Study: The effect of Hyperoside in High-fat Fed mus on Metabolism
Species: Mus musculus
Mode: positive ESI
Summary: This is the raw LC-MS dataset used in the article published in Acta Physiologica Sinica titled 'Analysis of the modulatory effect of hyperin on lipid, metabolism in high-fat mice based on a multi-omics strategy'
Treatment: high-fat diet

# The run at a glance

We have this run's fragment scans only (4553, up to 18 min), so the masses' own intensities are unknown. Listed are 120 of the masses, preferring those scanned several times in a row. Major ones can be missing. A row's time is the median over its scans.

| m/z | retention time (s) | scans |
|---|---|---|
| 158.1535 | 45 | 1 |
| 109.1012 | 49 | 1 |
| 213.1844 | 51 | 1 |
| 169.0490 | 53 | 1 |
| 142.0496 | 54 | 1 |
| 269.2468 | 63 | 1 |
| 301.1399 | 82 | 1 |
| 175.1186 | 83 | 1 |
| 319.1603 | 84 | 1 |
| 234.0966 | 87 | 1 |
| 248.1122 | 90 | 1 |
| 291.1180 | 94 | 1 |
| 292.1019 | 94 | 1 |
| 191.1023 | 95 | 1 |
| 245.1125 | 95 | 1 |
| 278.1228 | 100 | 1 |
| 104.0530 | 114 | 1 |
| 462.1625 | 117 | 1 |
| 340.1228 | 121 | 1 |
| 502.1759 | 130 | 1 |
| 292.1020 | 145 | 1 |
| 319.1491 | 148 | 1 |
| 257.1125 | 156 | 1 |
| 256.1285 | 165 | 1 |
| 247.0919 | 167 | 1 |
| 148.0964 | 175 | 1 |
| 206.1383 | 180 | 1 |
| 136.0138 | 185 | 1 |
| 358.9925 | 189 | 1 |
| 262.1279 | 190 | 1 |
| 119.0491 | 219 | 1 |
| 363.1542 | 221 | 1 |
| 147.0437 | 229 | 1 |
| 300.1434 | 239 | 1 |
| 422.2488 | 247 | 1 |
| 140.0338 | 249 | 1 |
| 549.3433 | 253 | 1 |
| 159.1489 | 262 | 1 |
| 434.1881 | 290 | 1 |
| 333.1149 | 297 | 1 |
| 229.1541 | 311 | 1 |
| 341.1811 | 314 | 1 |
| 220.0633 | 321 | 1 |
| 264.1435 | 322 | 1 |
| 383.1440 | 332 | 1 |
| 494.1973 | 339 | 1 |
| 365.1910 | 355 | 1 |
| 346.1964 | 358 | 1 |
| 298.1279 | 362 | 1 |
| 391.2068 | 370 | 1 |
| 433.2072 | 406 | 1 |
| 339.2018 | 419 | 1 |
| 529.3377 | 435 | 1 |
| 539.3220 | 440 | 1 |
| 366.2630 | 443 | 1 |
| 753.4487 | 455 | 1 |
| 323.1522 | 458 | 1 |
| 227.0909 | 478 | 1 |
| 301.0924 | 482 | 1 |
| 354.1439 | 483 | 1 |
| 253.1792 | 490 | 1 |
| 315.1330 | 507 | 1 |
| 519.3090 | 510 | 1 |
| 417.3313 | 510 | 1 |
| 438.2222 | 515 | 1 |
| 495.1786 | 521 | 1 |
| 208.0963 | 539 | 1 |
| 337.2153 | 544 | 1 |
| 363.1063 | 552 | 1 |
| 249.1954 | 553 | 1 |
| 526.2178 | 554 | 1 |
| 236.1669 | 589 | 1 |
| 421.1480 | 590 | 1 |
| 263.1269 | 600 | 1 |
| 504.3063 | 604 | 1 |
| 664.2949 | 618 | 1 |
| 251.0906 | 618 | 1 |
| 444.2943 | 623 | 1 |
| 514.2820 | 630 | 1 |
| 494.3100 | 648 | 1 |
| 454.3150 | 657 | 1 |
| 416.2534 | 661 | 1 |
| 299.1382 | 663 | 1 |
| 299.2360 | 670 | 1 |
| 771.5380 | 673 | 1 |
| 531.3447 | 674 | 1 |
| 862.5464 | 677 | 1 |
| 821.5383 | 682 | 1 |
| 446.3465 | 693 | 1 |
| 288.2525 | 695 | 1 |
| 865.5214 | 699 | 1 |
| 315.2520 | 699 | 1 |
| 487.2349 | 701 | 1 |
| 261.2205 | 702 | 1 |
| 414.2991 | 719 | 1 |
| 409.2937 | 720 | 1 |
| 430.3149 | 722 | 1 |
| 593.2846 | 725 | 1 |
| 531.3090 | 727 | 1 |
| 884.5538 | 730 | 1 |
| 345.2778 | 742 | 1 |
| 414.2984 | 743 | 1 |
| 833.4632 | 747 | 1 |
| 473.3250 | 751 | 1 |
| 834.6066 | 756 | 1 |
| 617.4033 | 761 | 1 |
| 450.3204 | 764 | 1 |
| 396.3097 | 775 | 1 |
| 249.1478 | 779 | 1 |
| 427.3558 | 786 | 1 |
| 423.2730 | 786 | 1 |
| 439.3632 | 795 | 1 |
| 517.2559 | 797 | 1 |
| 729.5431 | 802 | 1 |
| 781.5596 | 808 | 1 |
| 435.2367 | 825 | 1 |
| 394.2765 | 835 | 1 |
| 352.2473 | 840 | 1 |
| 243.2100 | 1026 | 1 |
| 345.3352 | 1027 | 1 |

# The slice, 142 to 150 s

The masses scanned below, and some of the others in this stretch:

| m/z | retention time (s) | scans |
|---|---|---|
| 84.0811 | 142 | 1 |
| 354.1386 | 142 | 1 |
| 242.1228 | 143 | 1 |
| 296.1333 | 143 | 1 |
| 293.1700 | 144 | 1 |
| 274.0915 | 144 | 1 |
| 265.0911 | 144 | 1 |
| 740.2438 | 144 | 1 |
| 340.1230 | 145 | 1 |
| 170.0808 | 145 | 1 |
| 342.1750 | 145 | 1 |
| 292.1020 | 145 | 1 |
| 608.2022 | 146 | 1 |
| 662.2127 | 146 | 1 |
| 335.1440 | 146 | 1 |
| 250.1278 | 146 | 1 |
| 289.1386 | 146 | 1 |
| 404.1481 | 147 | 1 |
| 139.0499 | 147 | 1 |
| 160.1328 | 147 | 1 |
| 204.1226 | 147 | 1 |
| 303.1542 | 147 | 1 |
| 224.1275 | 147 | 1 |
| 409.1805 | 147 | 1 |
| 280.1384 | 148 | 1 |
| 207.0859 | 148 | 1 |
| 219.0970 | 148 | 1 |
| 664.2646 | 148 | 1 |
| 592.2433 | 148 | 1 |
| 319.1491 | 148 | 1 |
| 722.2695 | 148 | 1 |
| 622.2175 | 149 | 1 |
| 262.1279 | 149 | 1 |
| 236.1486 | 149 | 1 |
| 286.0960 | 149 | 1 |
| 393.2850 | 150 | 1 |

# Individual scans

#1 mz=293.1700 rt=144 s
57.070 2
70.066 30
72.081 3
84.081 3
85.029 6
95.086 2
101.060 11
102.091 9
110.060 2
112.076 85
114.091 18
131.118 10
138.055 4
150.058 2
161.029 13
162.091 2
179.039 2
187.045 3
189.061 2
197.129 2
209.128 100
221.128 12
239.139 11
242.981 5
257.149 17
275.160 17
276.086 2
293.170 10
Likely formula C12H24N2O6 ([M+H]+, ion C12H25N2O6+). Confidence 0.96. Likely class: Organooxygen compounds.
Assigned peaks: 70.066: C4H8N+; 85.029: C4H5O2+; 101.060: C5H9O2+; 102.091: C5H12NO+; 112.076: C6H10NO+; 114.091: C6H12NO+; 131.118: C6H15N2O+; 138.055: C7H8NO2+; 209.128: C11H17N2O2+; 221.128: C12H17N2O2+; 239.139: C12H19N2O3+ (3 H2O lost); 257.149: C12H21N2O4+ (2 H2O lost); 275.160: C12H23N2O5+ (H2O lost); 293.170: C12H25N2O6+ (precursor)
Structure candidates for C12H24N2O6 [M+H]+, most likely first: CC(=O)NCCCCNCC(=O)C(O)C(O)C(O)CO (in silico) (0.16); other (0.84)

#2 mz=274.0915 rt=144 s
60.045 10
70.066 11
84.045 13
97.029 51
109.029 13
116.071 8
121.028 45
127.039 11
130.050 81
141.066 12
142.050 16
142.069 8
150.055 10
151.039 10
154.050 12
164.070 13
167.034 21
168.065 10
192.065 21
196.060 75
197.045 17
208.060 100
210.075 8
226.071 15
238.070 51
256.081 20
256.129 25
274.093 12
Ion formula C11H16NO7+; adduct and structure open. Confidence 0.99.
Assigned peaks: 60.045: C2H6NO+; 70.066: C4H8N+; 84.045: C4H6NO+; 97.029: C5H5O2+; 109.029: C6H5O2+; 116.071: C5H10NO2+; 121.028: C7H5O2+; 127.039: C6H7O3+; 130.050: C5H8NO3+; 142.050: C6H8NO3+; 150.055: C8H8NO2+; 151.039: C8H7O3+; 154.050: C7H8NO3+; 164.070: C9H10NO2+; 167.034: C8H7O4+; 168.065: C8H10NO3+; 192.065: C10H10NO3+; 196.060: C9H10NO4+ (C2H6O3 lost); 197.045: C9H9O5+ (C2H7NO2 lost); 208.060: C10H10NO4+; 210.075: C10H12NO4+ (CH2O2 + H2O lost); 226.071: C10H12NO5+ (CH4O2 lost); 238.070: C11H12NO5+ (2 H2O lost); 256.081: C11H14NO6+ (H2O lost); 274.093: C11H16NO7+ (precursor)

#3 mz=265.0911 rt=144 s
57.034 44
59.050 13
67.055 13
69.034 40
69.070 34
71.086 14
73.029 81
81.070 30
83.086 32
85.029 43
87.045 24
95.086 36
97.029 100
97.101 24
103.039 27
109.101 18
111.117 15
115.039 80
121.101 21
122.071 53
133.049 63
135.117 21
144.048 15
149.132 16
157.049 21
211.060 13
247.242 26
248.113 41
Ion formula C10H17O8+; adduct and structure open. Confidence 0.98.
Assigned peaks: 57.034: C3H5O+; 59.050: C3H7O+; 67.055: C5H7+; 69.034: C4H5O+; 69.070: C5H9+; 71.086: C5H11+; 73.029: C3H5O2+; 81.070: C6H9+; 83.086: C6H11+; 85.029: C4H5O2+; 87.045: C4H7O2+; 95.086: C7H11+; 97.029: C5H5O2+; 97.101: C7H13+; 103.039: C4H7O3+; 109.101: C8H13+; 115.039: C5H7O3+; 133.049: C5H9O4+; 157.049: C7H9O4+; 211.060: C10H11O5+ (3 H2O lost)

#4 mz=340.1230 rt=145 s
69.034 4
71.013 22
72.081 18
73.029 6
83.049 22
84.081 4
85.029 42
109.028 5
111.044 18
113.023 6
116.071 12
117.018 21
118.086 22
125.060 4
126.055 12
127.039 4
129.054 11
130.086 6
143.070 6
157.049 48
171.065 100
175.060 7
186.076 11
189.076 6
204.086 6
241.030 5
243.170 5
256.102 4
Ion formula probably C12H22NO10+. Confidence 0.78.
Assigned peaks: 69.034: C4H5O+; 71.013: C3H3O2+; 73.029: C3H5O2+; 83.049: C5H7O+; 85.029: C4H5O2+; 109.028: C6H5O2+; 111.044: C6H7O2+; 113.023: C5H5O3+; 117.018: C4H5O4+; 125.060: C7H9O2+; 127.039: C6H7O3+; 129.054: C6H9O3+; 143.070: C7H11O3+; 157.049: C7H9O4+; 171.065: C8H11O4+; 175.060: C7H11O5+; 186.076: C8H12NO4+; 189.076: C8H13O5+; 204.086: C8H14NO5+

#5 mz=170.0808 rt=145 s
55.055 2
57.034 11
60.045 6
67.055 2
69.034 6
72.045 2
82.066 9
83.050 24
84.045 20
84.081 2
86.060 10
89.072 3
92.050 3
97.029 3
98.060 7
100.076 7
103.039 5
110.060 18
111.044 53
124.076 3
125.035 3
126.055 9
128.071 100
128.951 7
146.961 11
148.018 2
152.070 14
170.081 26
Ion formula C8H12NO3+; adduct and structure open. Confidence 1.00.
Assigned peaks: 57.034: C3H5O+; 60.045: C2H6NO+; 69.034: C4H5O+; 82.066: C5H8N+ (C3H4O3 lost); 83.050: C5H7O+ (C3H5NO2 lost); 84.045: C4H6NO+ (C4H6O2 lost); 86.060: C4H8NO+ (C4H4O2 lost); 98.060: C5H8NO+ (C3H4O2 lost); 100.076: C5H10NO+ (C3H2O2 lost); 103.039: C4H7O3+ (C4H5N lost); 110.060: C6H8NO+ (C2H4O2 lost); 111.044: C6H7O2+ (C2H5NO lost); 126.055: C6H8NO2+ (C2H4O lost); 128.071: C6H10NO2+ (C2H2O lost); 152.070: C8H10NO2+ (H2O lost); 170.081: C8H12NO3+ (precursor)

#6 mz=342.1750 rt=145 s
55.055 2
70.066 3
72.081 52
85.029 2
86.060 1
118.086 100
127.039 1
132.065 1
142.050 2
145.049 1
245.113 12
Ion formula probably C13H28NO9+. This spectrum alone may not be enough to confirm it. Confidence 0.58.

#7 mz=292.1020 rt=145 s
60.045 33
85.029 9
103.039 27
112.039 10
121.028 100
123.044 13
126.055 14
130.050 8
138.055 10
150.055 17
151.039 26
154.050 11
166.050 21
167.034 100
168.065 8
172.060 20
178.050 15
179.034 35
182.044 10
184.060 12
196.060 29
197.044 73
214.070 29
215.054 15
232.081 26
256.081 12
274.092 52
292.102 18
Ion formula C11H18NO8+; adduct and structure open. Confidence 1.00. Likely class: Organooxygen compounds.
Assigned peaks: 60.045: C2H6NO+; 85.029: C4H5O2+; 103.039: C4H7O3+; 112.039: C5H6NO2+; 121.028: C7H5O2+; 123.044: C7H7O2+; 126.055: C6H8NO2+; 130.050: C5H8NO3+; 138.055: C7H8NO2+; 150.055: C8H8NO2+; 151.039: C8H7O3+; 154.050: C7H8NO3+; 166.050: C8H8NO3+; 167.034: C8H7O4+; 168.065: C8H10NO3+; 172.060: C7H10NO4+; 178.050: C9H8NO3+; 179.034: C9H7O4+; 182.044: C8H8NO4+; 184.060: C8H10NO4+; 196.060: C9H10NO4+; 197.044: C9H9O5+; 214.070: C9H12NO5+ (C2H6O3 lost); 215.054: C9H11O6+ (C2H7NO2 lost); 232.081: C9H14NO6+ (C2H4O2 lost); 256.081: C11H14NO6+ (2 H2O lost); 274.092: C11H16NO7+ (H2O lost); 292.102: C11H18NO8+ (precursor)

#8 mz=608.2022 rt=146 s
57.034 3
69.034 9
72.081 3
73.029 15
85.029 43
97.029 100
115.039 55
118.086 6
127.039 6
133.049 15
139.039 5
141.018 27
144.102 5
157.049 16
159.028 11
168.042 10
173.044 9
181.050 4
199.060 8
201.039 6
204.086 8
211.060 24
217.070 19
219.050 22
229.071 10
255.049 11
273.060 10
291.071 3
Likely formula C21H34O19 ([M+NH4]+, ion C21H38NO19+). Confidence 0.72. Likely class: Organooxygen compounds.
Assigned peaks: 69.034: C4H5O+; 73.029: C3H5O2+; 85.029: C4H5O2+; 97.029: C5H5O2+; 115.039: C5H7O3+; 127.039: C6H7O3+; 133.049: C5H9O4+; 139.039: C7H7O3+; 141.018: C6H5O4+; 157.049: C7H9O4+; 159.028: C6H7O5+; 173.044: C7H9O5+; 181.050: C9H9O4+; 199.060: C9H11O5+; 201.039: C8H9O6+; 204.086: C8H14NO5+; 211.060: C10H11O5+; 217.070: C9H13O6+; 219.050: C8H11O7+; 229.071: C10H13O6+; 255.049: C11H11O7+; 273.060: C11H13O8+
Structure candidates for C21H34O19 [M+NH4]+, most likely first: O=C(O)C1OC(OC2C(OC3COC(OC4COC(O)C(O)C4O)C(O)C3O)OCC(O)C2O)C(O)C(O)C1O (0.07); O=C(O)C1OC(OC2C(OC3COC(O)C(O)C3O)OCC(OC3OCC(O)C(O)C3O)C2O)C(O)C(O)C1O (0.04); other (0.89)

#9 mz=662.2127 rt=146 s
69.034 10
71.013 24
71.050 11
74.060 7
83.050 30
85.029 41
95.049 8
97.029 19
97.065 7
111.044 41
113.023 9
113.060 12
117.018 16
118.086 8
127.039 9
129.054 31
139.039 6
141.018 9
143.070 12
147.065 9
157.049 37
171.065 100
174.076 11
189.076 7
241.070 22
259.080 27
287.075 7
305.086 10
Likely formula C24H36O20 ([M+NH4]+, ion C24H40NO20+). Confidence 0.93. Likely class: Organooxygen compounds.
Assigned peaks: 69.034: C4H5O+; 71.013: C3H3O2+; 71.050: C4H7O+; 83.050: C5H7O+; 85.029: C4H5O2+; 95.049: C6H7O+; 97.029: C5H5O2+; 97.065: C6H9O+; 111.044: C6H7O2+; 113.023: C5H5O3+; 113.060: C6H9O2+; 117.018: C4H5O4+; 127.039: C6H7O3+; 129.054: C6H9O3+; 139.039: C7H7O3+; 141.018: C6H5O4+; 143.070: C7H11O3+; 147.065: C6H11O4+; 157.049: C7H9O4+; 171.065: C8H11O4+; 174.076: C7H12NO4+; 189.076: C8H13O5+; 241.070: C11H13O6+; 259.080: C11H15O7+; 287.075: C12H15O8+; 305.086: C12H17O9+

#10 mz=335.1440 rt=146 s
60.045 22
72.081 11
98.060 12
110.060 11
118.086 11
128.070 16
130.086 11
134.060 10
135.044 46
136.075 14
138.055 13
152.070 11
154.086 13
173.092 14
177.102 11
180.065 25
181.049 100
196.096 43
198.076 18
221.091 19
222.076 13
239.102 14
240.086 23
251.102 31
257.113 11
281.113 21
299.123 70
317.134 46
Likely formula C13H22N2O8 ([M+H]+, ion C13H23N2O8+). Confidence 0.96.
Assigned peaks: 60.045: C2H6NO+; 72.081: C4H10N+; 98.060: C5H8NO+; 110.060: C6H8NO+; 118.086: C5H12NO2+; 128.070: C6H10NO2+; 130.086: C6H12NO2+; 134.060: C8H8NO+; 135.044: C8H7O2+; 136.075: C8H10NO+; 138.055: C7H8NO2+; 152.070: C8H10NO2+; 154.086: C8H12NO2+; 173.092: C7H13N2O3+; 177.102: C10H13N2O+; 180.065: C9H10NO3+; 181.049: C9H9O4+; 196.096: C10H14NO3+; 198.076: C9H12NO4+; 221.091: C11H13N2O3+; 222.076: C11H12NO4+; 239.102: C11H15N2O4+; 240.086: C11H14NO5+; 251.102: C12H15N2O4+; 257.113: C11H17N2O5+ (C2H6O3 lost); 281.113: C13H17N2O5+ (3 H2O lost); 299.123: C13H19N2O6+ (2 H2O lost); 317.134: C13H21N2O7+ (H2O lost)
Structure candidates for C13H22N2O8 [M+H]+, most likely first: 5,7-Di-N-acetyl-legionaminic acid, CC(=O)NC(C(C)O)C1OC(O)(C(=O)O)CC(O)C1NC(C)=O (0.14); 5,7-diacetamido-4,6,8-trihydroxy-2-oxononanoic acid, CC(=O)NC(C(C)O)C(O)C(NC(C)=O)C(O)CC(=O)C(=O)O (0.08); other (0.78)

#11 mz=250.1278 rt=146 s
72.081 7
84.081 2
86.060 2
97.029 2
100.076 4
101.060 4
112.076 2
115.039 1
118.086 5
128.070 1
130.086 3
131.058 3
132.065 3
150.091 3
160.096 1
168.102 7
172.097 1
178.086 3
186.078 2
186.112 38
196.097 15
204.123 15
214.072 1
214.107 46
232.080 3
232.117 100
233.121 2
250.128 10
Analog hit: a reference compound | CC(CO)NC(C=O)C(O)C(O)C(O)CO | [M+H]+ | delta +12.0000 | +C. That gives C10H19NO6 ([M+H]+). The scaffold is a hypothesis.
Assigned peaks: 84.081: C5H10N+; 86.060: C4H8NO+; 97.029: C5H5O2+; 100.076: C5H10NO+; 112.076: C6H10NO+; 115.039: C5H7O3+; 118.086: C5H12NO2+; 128.070: C6H10NO2+; 130.086: C6H12NO2+; 150.091: C9H12NO+; 168.102: C9H14NO2+; 172.097: C8H14NO3+ (C2H6O3 lost); 178.086: C10H12NO2+; 186.112: C9H16NO3+ (CH2O2 + H2O lost); 196.097: C10H14NO3+ (3 H2O lost); 214.107: C10H16NO4+ (2 H2O lost); 232.117: C10H18NO5+ (H2O lost); 250.128: C10H20NO6+ (precursor)

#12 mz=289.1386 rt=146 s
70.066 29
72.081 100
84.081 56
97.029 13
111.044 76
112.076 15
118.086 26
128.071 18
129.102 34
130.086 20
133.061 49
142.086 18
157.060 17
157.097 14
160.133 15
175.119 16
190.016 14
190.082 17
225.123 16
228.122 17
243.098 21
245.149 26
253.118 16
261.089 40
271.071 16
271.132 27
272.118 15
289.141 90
Likely formula C12H20N2O6 ([M+H]+, ion C12H21N2O6+). Confidence 0.82.
Assigned peaks: 70.066: C4H8N+; 72.081: C4H10N+; 84.081: C5H10N+; 97.029: C5H5O2+; 111.044: C6H7O2+; 112.076: C6H10NO+; 118.086: C5H12NO2+; 128.071: C6H10NO2+; 129.102: C6H13N2O+; 130.086: C6H12NO2+; 133.061: C4H9N2O3+; 142.086: C7H12NO2+; 157.060: C6H9N2O3+; 157.097: C7H13N2O2+; 160.133: C8H18NO2+; 225.123: C11H17N2O3+ (CH2O2 + H2O lost); 245.149: C11H21N2O4+ (CO2 lost); 253.118: C12H17N2O4+ (2 H2O lost); 289.141: C12H21N2O6+ (precursor)

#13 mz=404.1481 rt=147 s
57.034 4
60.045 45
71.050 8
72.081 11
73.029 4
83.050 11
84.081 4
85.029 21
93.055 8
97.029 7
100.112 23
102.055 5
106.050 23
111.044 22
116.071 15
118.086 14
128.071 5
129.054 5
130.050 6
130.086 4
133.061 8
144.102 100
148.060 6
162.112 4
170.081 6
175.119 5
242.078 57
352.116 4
Low-mass fragments fit 170.081 C8H12NO3+, 144.102 C7H14NO2+, 130.050 C5H8NO3+, 129.054 C6H9O3+, 118.086 C5H12NO2+, 116.071 C5H10NO2+, 111.044 C6H7O2+, 106.050 C3H8NO3+, 100.112 C6H14N+, 97.029 C5H5O2+, 93.055 C3H9O3+, 85.029 C4H5O2+, 83.050 C5H7O+.

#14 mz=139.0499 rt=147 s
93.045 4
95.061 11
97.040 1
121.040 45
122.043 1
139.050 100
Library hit: Urocanic acid; C6H6N2O2; [M+H]+; O=C(O)C=Cc1c[nH]cn1. Class: Organoheterocyclic compounds / Azoles.
Assigned peaks: 93.045: C5H5N2+ (CH2O2 lost); 95.061: C5H7N2+ (CO2 lost); 97.040: C4H5N2O+ (C2H2O lost); 121.040: C6H5N2O+ (H2O lost); 139.050: C6H7N2O2+ (precursor)

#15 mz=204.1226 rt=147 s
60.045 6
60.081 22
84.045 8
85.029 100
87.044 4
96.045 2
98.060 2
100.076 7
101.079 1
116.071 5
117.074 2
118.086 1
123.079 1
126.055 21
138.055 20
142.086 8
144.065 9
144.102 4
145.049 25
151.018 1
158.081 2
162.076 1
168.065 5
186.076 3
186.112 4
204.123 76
Ion formula C9H18NO4+; adduct and structure open. Confidence 1.00. Likely class: Fatty Acyls.
Assigned peaks: 60.045: C2H6NO+; 60.081: C3H10N+; 84.045: C4H6NO+; 85.029: C4H5O2+; 100.076: C5H10NO+; 116.071: C5H10NO2+ (C4H8O2 lost); 126.055: C6H8NO2+; 138.055: C7H8NO2+; 142.086: C7H12NO2+ (C2H6O2 lost); 144.065: C6H10NO3+ (C3H8O lost); 145.049: C6H9O4+ (C3H9N lost); 204.123: C9H18NO4+ (precursor)

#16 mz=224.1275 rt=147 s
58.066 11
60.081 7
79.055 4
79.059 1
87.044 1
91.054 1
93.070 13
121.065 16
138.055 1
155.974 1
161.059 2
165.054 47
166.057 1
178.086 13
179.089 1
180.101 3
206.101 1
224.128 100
Ion formula C12H18NO3+; adduct and structure open. Confidence 1.00.
Assigned peaks: 58.066: C3H8N+; 60.081: C3H10N+; 79.055: C6H7+; 93.070: C7H9+; 121.065: C8H9O+; 161.059: C10H9O2+; 165.054: C9H9O3+ (C3H9N lost); 178.086: C10H12NO2+ (C2H6O lost); 180.101: C10H14NO2+ (C2H4O lost); 224.128: C12H18NO3+ (precursor)

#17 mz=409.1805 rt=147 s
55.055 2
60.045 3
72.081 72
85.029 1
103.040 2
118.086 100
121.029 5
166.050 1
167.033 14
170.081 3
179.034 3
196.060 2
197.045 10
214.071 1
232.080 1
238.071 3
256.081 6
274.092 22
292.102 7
Likely formula C16H28N2O10 ([M+H]+, ion C16H29N2O10+). Confidence 0.96.
Assigned peaks: 72.081: C4H10N+; 118.086: C5H12NO2+; 121.029: C7H5O2+; 167.033: C8H7O4+; 197.045: C9H9O5+; 274.092: C11H16NO7+; 292.102: C11H18NO8+

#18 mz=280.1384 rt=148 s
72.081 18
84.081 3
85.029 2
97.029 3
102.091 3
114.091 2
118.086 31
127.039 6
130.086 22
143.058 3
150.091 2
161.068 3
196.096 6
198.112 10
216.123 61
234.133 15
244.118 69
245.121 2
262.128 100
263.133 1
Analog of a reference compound (CC(C)CC(NC(C=O)C(O)C(O)C(O)CO)C(=O)O); mass difference -14.0157, -CH2. Formula C11H21NO7, [M+H]+. Likely change: one CH2 fewer (demethylated form or lower homolog). The link is tentative.
Assigned peaks: 72.081: C4H10N+; 85.029: C4H5O2+; 97.029: C5H5O2+; 114.091: C6H12NO+; 118.086: C5H12NO2+; 127.039: C6H7O3+; 150.091: C9H12NO+; 196.096: C10H14NO3+; 198.112: C10H16NO3+; 216.123: C10H18NO4+ (CH2O2 + H2O lost); 234.133: C10H20NO5+ (CH2O2 lost); 244.118: C11H18NO5+ (2 H2O lost); 262.128: C11H20NO6+ (H2O lost)

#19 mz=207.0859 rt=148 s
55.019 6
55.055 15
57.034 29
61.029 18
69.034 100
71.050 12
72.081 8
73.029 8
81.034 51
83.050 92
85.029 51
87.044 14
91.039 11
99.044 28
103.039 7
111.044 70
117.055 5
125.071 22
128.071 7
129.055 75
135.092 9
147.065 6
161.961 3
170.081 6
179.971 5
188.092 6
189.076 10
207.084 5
Ion formula C8H15O6+; adduct and structure open. Confidence 1.00.
Assigned peaks: 55.019: C3H3O+; 55.055: C4H7+; 57.034: C3H5O+; 61.029: C2H5O2+; 69.034: C4H5O+; 71.050: C4H7O+; 73.029: C3H5O2+; 81.034: C5H5O+; 83.050: C5H7O+; 85.029: C4H5O2+; 87.044: C4H7O2+; 91.039: C3H7O3+; 99.044: C5H7O2+; 103.039: C4H7O3+; 111.044: C6H7O2+; 117.055: C5H9O3+ (C3H6O3 lost); 129.055: C6H9O3+ (C2H6O3 lost); 147.065: C6H11O4+ (C2H4O2 lost); 189.076: C8H13O5+ (H2O lost); 207.084: C8H15O6+ (precursor)
Structure candidates for C8H14O6 [M+H]+, most likely first: CC(=O)OC1COC(CO)C(O)C1O (0.33); CC(=O)OC1C(CO)OCC(O)C1O (0.09); [(4R)-3,5-dihydroxy-2-(hydroxymethyl)oxan-4-yl] acetate, CC(=O)OC1C(O)COC(CO)C1O (0.08); other (0.50)

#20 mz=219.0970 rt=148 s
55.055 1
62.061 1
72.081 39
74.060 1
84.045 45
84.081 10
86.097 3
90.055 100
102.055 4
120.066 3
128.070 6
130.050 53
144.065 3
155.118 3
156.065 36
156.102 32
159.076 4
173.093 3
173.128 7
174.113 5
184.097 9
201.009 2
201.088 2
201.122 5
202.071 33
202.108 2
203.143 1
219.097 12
Likely formula C8H14N2O5 ([M+H]+, ion C8H15N2O5+). Confidence 0.96. Likely class: Carboxylic acids and derivatives.
Assigned peaks: 72.081: C4H10N+; 84.045: C4H6NO+; 84.081: C5H10N+; 90.055: C3H8NO2+; 102.055: C4H8NO2+; 128.070: C6H10NO2+ (C2H5NO3 lost); 130.050: C5H8NO3+ (C3H7NO2 lost); 156.065: C7H10NO3+ (CH5NO2 lost); 202.071: C8H12NO5+ (NH3 lost); 219.097: C8H15N2O5+ (precursor)
Structure candidates for C8H14N2O5 [M+H]+, most likely first: CC(NC(=O)CCC(N)C(=O)O)C(=O)O (0.19); other (0.81)

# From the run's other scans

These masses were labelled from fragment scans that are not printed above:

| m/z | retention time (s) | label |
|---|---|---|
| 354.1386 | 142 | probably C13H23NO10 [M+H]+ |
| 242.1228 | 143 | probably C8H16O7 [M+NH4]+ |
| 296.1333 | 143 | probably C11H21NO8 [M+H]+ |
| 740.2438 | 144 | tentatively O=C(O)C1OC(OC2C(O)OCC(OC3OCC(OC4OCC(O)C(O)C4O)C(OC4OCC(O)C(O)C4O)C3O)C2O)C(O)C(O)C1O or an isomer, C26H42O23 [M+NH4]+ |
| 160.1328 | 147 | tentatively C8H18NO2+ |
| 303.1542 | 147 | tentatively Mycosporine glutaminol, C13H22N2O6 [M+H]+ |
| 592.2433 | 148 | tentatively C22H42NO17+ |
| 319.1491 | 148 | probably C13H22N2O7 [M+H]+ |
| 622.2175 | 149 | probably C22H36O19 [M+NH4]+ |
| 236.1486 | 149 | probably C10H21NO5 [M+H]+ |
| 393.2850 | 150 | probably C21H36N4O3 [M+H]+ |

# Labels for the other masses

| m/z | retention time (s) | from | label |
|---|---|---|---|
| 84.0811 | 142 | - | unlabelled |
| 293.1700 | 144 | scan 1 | probably C12H24N2O6 [M+H]+ |
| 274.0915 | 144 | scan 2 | C11H16NO7+ |
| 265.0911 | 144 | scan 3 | C10H17O8+ |
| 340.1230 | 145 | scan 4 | tentatively C12H22NO10+ |
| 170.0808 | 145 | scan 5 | C8H12NO3+ |
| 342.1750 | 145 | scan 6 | tentatively C13H28NO9+ |
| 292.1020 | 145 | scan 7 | C11H18NO8+ |
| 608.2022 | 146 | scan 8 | probably C21H34O19 [M+NH4]+ |
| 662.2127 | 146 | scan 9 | probably C24H36O20 [M+NH4]+ |
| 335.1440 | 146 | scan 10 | probably C13H22N2O8 [M+H]+ |
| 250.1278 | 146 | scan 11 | probably C10H19NO6 [M+H]+ |
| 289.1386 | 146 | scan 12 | probably C12H20N2O6 [M+H]+ |
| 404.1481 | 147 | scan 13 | unlabelled |
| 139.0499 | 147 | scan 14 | putatively Urocanic acid, C6H6N2O2 [M+H]+ |
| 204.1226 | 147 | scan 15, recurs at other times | C9H18NO4+ (perhaps background, or a peak's tail) |
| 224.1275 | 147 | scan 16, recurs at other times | C12H18NO3+ (perhaps background, or a peak's tail) |
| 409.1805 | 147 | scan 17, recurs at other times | probably C16H28N2O10 [M+H]+ (perhaps background, or a peak's tail) |
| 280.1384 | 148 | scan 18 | probably C11H21NO7 [M+H]+ |
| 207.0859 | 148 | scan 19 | C8H15O6+ |
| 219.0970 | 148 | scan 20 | probably C8H14N2O5 [M+H]+ |
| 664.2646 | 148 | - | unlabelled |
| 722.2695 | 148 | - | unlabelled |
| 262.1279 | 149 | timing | probably [M+H-H2O]+ of the molecule that gives 280.1384 (C11H21NO7) |
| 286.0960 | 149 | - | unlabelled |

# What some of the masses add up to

- At 148 s, 2 masses probably come from one molecule, C11H21NO7: 280.1384 [M+H]+ and 262.1279 [M+H-H2O]+.